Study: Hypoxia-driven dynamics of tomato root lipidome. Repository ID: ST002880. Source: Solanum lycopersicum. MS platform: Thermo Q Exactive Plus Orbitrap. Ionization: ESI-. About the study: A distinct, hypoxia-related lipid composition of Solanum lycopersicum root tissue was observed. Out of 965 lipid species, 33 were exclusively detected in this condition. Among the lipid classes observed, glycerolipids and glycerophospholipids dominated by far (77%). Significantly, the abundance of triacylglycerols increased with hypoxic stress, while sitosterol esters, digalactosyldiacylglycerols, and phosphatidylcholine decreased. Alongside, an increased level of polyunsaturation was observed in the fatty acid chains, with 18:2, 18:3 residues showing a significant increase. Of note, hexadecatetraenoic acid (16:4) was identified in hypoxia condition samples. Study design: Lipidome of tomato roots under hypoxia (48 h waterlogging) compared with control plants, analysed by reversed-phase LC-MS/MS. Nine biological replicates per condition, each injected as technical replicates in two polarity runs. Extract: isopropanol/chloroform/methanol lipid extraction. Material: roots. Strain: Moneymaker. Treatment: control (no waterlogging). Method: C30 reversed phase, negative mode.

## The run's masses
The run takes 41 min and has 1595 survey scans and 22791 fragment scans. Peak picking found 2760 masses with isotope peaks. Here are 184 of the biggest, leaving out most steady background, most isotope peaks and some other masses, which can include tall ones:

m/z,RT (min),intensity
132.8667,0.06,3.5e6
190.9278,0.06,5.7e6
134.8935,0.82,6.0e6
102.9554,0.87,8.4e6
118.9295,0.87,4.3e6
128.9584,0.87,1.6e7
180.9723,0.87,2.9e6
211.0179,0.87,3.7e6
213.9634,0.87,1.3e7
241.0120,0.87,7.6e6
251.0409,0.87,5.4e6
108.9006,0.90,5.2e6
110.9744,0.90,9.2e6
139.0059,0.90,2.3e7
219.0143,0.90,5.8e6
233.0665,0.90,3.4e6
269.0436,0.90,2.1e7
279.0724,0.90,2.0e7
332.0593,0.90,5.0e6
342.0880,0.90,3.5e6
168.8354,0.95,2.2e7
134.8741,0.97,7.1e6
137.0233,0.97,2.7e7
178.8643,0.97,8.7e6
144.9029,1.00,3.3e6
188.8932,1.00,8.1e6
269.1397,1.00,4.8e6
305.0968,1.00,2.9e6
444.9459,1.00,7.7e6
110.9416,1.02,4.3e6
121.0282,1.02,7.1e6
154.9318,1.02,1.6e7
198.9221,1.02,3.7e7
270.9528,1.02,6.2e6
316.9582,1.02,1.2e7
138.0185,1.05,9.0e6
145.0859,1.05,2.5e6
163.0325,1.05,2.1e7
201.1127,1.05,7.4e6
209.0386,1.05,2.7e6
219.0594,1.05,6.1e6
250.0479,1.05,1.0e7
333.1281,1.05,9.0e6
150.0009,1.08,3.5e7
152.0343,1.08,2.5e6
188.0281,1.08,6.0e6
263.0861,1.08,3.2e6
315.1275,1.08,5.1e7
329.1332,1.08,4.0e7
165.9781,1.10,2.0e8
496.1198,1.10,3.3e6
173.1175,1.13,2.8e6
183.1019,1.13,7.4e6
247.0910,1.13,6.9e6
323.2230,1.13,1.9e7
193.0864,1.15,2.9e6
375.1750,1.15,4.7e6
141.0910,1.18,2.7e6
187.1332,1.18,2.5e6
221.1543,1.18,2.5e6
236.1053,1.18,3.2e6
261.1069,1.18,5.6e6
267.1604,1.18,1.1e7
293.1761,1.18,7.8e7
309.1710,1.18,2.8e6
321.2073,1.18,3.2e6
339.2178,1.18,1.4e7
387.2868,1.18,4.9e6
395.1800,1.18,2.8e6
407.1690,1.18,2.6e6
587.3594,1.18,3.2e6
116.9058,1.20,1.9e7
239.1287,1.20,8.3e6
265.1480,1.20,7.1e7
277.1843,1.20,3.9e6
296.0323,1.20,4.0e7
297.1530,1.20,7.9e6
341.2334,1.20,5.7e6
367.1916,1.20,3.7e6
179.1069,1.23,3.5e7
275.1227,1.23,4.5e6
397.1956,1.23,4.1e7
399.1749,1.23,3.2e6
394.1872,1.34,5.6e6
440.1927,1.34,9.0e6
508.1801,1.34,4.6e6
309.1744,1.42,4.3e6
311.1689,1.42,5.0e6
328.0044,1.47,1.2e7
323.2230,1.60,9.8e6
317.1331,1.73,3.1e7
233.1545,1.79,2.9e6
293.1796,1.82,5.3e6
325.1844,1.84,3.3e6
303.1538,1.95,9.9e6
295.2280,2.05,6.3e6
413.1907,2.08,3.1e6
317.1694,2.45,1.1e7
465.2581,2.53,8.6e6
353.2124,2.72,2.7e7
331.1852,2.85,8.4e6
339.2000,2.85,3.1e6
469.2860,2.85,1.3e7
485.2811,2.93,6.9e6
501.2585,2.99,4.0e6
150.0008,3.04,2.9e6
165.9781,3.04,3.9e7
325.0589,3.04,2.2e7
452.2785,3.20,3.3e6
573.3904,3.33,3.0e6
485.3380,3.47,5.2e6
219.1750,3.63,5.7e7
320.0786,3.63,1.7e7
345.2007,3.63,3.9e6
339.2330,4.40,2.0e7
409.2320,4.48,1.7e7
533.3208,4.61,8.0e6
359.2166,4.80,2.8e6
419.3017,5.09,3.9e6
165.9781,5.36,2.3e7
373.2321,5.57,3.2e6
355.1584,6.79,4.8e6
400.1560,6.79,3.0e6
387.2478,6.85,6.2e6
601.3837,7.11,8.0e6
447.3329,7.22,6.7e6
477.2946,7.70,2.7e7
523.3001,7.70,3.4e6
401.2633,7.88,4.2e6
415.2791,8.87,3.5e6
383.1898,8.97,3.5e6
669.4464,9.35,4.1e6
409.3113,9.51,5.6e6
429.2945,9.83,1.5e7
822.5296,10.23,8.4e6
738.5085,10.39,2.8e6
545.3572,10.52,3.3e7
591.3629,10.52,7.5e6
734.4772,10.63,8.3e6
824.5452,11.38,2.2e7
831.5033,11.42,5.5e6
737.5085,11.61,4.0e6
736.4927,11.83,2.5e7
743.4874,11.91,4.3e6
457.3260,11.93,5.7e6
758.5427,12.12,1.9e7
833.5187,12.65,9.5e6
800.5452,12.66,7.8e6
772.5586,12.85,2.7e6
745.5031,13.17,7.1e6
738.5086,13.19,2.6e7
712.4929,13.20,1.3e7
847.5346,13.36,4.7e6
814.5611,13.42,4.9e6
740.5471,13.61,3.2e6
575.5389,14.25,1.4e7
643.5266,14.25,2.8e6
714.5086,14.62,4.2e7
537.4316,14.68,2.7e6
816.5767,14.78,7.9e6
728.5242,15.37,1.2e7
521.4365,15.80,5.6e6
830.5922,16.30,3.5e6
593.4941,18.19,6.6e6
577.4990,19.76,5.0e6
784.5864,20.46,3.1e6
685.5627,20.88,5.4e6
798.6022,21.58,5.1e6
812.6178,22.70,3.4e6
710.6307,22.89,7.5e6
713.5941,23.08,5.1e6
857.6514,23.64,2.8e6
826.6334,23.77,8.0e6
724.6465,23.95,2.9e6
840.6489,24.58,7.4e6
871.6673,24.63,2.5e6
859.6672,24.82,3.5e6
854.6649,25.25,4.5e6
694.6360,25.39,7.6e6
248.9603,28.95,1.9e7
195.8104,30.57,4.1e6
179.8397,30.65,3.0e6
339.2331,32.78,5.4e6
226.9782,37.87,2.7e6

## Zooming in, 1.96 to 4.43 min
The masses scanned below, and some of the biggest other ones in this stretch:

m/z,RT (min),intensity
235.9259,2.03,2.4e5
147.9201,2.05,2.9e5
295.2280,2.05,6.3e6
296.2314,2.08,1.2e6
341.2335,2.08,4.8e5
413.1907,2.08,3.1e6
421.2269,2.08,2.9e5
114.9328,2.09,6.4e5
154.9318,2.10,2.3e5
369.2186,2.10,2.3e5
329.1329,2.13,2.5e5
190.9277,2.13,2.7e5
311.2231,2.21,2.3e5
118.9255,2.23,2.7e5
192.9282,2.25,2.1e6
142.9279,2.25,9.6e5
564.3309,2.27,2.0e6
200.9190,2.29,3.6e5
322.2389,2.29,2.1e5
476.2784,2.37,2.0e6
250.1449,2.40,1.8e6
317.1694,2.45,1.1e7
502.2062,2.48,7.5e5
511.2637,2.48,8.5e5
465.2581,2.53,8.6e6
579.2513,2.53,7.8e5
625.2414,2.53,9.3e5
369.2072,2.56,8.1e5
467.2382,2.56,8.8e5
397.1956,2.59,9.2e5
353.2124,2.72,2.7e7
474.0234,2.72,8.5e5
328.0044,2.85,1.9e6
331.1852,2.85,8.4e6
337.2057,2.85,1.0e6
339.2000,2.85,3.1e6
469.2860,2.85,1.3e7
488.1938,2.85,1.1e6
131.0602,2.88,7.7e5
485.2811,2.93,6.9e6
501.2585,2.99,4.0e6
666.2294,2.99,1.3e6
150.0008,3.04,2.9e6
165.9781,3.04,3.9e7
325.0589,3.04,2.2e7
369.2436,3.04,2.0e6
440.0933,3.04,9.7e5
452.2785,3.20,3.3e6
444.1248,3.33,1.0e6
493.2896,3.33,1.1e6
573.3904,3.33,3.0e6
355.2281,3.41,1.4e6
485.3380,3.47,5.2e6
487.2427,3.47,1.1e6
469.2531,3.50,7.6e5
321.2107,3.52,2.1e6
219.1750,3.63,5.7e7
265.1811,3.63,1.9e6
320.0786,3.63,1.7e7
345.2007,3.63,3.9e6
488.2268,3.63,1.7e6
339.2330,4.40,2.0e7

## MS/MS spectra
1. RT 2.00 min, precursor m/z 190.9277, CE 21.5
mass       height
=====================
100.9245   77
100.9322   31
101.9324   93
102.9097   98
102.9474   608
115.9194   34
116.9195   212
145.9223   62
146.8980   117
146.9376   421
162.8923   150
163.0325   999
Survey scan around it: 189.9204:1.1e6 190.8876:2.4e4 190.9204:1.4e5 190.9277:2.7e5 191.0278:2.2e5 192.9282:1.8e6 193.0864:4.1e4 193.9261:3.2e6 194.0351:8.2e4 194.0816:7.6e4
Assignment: Likely inorganic or metal-containing ion. Confidence 0.80. The spectrum may be mixed.

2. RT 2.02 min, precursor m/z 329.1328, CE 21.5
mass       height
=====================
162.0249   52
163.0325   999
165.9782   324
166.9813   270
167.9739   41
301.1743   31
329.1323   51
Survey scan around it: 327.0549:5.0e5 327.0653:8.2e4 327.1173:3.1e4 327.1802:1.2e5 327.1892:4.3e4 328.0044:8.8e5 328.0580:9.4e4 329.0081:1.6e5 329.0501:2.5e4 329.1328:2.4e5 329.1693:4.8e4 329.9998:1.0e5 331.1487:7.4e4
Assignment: C18H21N2O2S-; most likely C18H22N2O2S as [M-H]-. No structure assigned.

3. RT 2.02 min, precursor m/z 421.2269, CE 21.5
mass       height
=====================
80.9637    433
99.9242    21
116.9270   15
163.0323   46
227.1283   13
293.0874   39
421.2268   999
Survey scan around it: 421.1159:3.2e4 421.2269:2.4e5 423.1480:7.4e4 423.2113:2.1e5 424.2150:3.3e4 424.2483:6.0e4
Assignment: The ion is C20H37O7S-. A better scan would help confirm this.

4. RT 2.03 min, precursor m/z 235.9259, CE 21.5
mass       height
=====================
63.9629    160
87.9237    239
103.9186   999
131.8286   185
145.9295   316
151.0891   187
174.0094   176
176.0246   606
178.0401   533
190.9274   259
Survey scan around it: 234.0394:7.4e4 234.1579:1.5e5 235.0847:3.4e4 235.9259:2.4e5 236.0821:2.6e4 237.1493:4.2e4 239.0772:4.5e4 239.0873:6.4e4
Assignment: Likely inorganic or metal-containing ion. Confidence 0.80.

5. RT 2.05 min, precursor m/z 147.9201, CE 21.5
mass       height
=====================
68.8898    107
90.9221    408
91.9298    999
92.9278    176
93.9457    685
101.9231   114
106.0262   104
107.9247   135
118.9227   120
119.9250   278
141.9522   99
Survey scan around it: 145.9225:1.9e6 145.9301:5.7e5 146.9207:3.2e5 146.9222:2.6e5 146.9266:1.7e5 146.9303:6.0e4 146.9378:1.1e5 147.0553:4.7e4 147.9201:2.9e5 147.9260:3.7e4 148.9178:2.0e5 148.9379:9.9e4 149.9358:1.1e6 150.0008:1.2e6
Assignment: Likely inorganic or metal-containing ion. Confidence 0.80.

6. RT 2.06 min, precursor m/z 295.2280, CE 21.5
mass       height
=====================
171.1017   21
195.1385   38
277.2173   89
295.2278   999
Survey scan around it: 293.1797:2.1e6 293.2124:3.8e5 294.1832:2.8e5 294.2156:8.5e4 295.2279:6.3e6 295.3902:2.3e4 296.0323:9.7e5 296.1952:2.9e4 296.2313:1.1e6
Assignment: C18H31O3-; most likely C18H32O3 as [M-H]-. No structure assigned. Confidence 0.98. Class: Fatty Acyls.
Annotated peaks: 295.2278 precursor; 277.2173 C18H29O2-; 195.1385 C12H19O2-; 171.1017 C9H15O3-

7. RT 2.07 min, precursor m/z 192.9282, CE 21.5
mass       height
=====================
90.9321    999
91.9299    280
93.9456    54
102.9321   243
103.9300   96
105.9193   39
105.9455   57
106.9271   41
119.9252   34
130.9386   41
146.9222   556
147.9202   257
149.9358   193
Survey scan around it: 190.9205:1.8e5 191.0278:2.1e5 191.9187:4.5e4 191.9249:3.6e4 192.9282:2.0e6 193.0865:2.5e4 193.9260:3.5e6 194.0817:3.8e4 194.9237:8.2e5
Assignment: Likely inorganic or metal-containing ion. Confidence 0.80.

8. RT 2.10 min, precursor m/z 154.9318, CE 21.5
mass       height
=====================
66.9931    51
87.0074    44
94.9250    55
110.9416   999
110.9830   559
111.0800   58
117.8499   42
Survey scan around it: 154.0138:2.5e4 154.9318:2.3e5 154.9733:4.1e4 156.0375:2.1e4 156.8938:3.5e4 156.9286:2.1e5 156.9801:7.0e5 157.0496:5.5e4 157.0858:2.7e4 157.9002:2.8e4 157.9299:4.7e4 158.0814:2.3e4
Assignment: Likely inorganic or metal-containing ion. Confidence 0.80.

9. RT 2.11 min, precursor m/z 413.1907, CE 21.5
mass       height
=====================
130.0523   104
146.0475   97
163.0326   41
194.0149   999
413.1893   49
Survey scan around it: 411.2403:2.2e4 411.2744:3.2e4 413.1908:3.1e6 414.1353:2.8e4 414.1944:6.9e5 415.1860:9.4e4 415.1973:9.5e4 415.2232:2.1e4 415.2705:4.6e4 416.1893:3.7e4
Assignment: C23H29N2O3S-; most likely C23H30N2O3S as [M-H]-. No structure assigned. Confidence 0.72.
Annotated peaks: 413.1893 precursor; 194.0149 C8H6N2O2S-•; 163.0326 C8H7N2S-
Structure candidates for C23H30N2O3S [M-H]-, most likely first: 0.15 Cc1ccc2nc(S(=O)(=O)Cc3cc(C(C)(C)C)c(O)c(C(C)(C)C)c3)[nH]c2c1 (in silico); 0.85 none of these

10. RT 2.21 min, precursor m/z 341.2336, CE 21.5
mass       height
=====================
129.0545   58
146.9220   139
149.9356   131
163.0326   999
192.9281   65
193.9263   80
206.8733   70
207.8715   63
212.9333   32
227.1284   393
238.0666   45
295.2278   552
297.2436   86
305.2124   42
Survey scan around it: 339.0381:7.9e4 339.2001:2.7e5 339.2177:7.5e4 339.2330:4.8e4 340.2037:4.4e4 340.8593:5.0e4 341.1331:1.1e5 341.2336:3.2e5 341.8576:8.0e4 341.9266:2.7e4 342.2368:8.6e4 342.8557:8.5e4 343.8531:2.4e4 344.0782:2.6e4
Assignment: Comes out with scan 6, and together they fit one molecule, C18H32O3, as [M-H]- there and [M+HCOO]- here. So this ion is probably C19H33O5-.

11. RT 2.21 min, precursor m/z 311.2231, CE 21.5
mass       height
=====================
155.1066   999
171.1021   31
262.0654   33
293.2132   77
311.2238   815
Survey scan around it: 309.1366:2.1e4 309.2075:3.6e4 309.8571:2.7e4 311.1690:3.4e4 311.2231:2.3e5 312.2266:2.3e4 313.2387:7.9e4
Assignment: Best ion formula, uncertain: C18H31O4-.

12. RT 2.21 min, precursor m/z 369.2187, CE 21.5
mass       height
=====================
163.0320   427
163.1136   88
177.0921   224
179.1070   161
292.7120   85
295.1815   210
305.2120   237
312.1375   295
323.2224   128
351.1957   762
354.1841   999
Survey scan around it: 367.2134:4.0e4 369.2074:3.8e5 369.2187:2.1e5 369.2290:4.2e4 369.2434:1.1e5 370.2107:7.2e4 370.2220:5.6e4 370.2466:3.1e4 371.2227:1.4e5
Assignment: Best ion formula, uncertain: C22H29N2O3-. A better scan would help confirm this. The spectrum may be mixed.

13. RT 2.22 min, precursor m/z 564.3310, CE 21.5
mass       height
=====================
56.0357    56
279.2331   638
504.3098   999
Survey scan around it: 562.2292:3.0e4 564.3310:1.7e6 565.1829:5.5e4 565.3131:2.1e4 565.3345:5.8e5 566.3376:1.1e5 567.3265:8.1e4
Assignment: Fragments are those of a lysophosphatidylcholine. Mass fits LPC 18:2, C26H50NO7P, as [M+HCOO]-. Double-bond position and branching are not determined.
Annotated peaks: 504.3098 C25H47NO7P-; 279.2331 C18H31O2-

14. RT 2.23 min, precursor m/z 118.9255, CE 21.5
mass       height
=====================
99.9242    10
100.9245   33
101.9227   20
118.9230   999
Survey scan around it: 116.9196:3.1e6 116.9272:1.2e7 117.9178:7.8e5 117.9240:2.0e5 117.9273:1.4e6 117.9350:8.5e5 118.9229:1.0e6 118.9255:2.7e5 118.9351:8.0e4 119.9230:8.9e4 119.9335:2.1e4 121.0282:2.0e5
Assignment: Likely inorganic or metal-containing ion. Confidence 0.80.

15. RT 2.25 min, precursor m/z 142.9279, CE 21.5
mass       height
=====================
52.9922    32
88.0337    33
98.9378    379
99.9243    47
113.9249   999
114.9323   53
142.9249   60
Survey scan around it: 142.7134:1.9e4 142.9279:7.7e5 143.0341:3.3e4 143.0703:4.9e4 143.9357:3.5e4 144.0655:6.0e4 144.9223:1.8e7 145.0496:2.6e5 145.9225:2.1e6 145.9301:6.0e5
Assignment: Likely inorganic or metal-containing ion. Confidence 0.80.

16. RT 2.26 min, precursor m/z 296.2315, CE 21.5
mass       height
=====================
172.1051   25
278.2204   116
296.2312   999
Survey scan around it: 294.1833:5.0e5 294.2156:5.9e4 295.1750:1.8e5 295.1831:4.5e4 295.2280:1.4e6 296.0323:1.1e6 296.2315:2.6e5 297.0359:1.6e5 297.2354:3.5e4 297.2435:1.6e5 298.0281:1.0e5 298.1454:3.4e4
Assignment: The ion is C18H31O3-. What was isolated is the M+1 isotope of that ion. The spectrum may be mixed.

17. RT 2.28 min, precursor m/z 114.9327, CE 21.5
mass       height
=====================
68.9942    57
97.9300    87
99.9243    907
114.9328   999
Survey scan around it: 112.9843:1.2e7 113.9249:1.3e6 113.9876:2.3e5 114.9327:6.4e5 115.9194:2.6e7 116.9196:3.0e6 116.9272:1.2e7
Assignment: Likely inorganic or metal-containing ion. A better scan would help confirm this. Confidence 0.78.

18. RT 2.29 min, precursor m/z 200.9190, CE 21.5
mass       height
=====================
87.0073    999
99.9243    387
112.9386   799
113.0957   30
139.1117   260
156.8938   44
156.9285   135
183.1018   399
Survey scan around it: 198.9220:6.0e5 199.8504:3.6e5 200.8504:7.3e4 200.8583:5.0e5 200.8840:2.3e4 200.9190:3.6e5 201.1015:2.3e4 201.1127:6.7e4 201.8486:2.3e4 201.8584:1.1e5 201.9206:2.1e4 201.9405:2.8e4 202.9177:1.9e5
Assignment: Likely inorganic or metal-containing ion. Confidence 0.80. The spectrum may be mixed.

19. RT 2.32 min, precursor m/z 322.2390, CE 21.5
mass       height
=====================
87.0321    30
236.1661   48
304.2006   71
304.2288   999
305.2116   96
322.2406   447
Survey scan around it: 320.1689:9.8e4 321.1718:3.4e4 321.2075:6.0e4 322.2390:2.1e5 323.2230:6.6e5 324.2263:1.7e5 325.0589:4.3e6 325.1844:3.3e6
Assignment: Best ion formula, uncertain: C19H32NO3-. Confidence 0.83.
Annotated peaks: 322.2406 precursor; 305.2116 C19H29O3-; 304.2288 C19H30NO2-; 236.1661 C14H22NO2-

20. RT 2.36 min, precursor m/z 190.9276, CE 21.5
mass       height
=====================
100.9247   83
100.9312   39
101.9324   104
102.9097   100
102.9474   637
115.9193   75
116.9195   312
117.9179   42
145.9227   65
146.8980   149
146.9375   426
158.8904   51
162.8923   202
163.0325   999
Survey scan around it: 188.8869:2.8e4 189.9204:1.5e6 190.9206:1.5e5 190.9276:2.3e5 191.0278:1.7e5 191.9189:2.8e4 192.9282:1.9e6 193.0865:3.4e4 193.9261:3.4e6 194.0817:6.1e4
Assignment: Likely inorganic or metal-containing ion. Confidence 0.80. The spectrum may be mixed.

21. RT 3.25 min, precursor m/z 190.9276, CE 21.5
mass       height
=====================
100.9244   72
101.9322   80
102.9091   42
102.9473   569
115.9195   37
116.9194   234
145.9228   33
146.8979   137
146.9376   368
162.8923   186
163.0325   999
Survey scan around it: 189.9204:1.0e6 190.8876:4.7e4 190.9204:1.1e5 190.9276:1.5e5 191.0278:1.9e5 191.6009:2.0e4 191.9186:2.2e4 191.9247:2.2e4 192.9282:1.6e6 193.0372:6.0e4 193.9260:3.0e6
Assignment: Likely inorganic or metal-containing ion. Confidence 0.80. The spectrum may be mixed.

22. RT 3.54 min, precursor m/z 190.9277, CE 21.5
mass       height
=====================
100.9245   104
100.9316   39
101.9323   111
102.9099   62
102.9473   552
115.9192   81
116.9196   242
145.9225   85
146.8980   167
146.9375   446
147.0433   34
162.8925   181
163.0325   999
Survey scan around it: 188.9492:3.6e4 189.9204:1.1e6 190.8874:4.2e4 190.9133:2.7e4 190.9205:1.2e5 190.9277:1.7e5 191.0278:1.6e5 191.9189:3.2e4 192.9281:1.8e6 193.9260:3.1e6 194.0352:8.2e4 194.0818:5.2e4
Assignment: Likely inorganic or metal-containing ion. Confidence 0.80. The spectrum may be mixed.

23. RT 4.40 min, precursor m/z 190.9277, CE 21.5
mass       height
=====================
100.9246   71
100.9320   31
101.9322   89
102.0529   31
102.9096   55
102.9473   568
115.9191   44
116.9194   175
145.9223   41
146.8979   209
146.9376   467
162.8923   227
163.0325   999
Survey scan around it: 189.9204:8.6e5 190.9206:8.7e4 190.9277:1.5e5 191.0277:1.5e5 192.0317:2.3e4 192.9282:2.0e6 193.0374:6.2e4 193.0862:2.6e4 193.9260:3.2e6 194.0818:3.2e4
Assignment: Likely inorganic or metal-containing ion. Confidence 0.80. The spectrum may be mixed.

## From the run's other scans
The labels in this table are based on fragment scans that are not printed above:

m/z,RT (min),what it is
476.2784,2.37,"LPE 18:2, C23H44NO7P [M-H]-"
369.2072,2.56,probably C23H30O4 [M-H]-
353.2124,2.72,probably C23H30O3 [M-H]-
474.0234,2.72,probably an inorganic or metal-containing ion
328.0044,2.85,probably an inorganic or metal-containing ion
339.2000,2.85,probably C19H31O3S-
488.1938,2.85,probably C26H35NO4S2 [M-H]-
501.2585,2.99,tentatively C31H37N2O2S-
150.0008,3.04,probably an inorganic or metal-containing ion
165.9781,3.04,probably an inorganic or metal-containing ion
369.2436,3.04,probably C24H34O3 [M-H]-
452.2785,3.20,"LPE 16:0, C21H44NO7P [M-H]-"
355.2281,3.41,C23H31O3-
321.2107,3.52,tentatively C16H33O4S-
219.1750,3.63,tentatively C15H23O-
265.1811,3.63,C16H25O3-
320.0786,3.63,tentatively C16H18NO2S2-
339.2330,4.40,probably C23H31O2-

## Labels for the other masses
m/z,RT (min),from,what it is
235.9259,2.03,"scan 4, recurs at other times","probably an inorganic or metal-containing ion (perhaps background, or a peak's tail)"
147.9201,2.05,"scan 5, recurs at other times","probably an inorganic or metal-containing ion (perhaps background, or a peak's tail)"
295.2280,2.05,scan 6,probably C18H32O3 [M-H]-
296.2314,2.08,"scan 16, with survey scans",probably an isotope peak of 295.2280
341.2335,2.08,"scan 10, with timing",probably [M+HCOO]- of the molecule that gives 295.2280 (C18H32O3)
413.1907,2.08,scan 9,probably C23H30N2O3S [M-H]-
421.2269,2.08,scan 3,probably C20H37O7S-
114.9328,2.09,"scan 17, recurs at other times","probably an inorganic or metal-containing ion (perhaps background, or a peak's tail)"
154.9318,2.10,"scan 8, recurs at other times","probably an inorganic or metal-containing ion (perhaps background, or a peak's tail)"
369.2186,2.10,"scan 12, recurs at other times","tentatively C22H29N2O3- (the spectrum may be mixed) (perhaps background, or a peak's tail)"
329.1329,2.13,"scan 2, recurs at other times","probably C18H22N2O2S [M-H]- (perhaps background, or a peak's tail)"
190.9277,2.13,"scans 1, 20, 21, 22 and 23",probably an inorganic or metal-containing ion
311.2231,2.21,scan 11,tentatively C18H31O4-
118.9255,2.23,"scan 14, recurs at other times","probably an inorganic or metal-containing ion (perhaps background, or a peak's tail)"
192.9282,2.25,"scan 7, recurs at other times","probably an inorganic or metal-containing ion (perhaps background, or a peak's tail)"
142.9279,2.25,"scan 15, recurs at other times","probably an inorganic or metal-containing ion (perhaps background, or a peak's tail)"
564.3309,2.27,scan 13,"LPC 18:2, C26H50NO7P [M+HCOO]-"
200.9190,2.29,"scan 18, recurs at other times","probably an inorganic or metal-containing ion (perhaps background, or a peak's tail)"
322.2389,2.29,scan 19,tentatively C19H32NO3-
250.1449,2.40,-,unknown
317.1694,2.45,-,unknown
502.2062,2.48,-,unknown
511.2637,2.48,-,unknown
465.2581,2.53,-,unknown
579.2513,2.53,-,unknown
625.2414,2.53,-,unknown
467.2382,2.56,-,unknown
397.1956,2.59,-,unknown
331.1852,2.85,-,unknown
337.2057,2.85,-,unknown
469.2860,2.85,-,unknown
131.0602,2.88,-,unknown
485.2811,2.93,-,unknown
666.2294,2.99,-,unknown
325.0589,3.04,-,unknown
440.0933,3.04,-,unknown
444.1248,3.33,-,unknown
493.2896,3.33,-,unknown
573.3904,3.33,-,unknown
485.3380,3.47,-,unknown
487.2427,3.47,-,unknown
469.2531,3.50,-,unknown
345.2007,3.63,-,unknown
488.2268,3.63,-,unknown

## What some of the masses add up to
- At 2.05 min, 2 masses probably come from one molecule, C18H32O3: 295.2280 [M-H]- and 341.2335 [M+HCOO]-.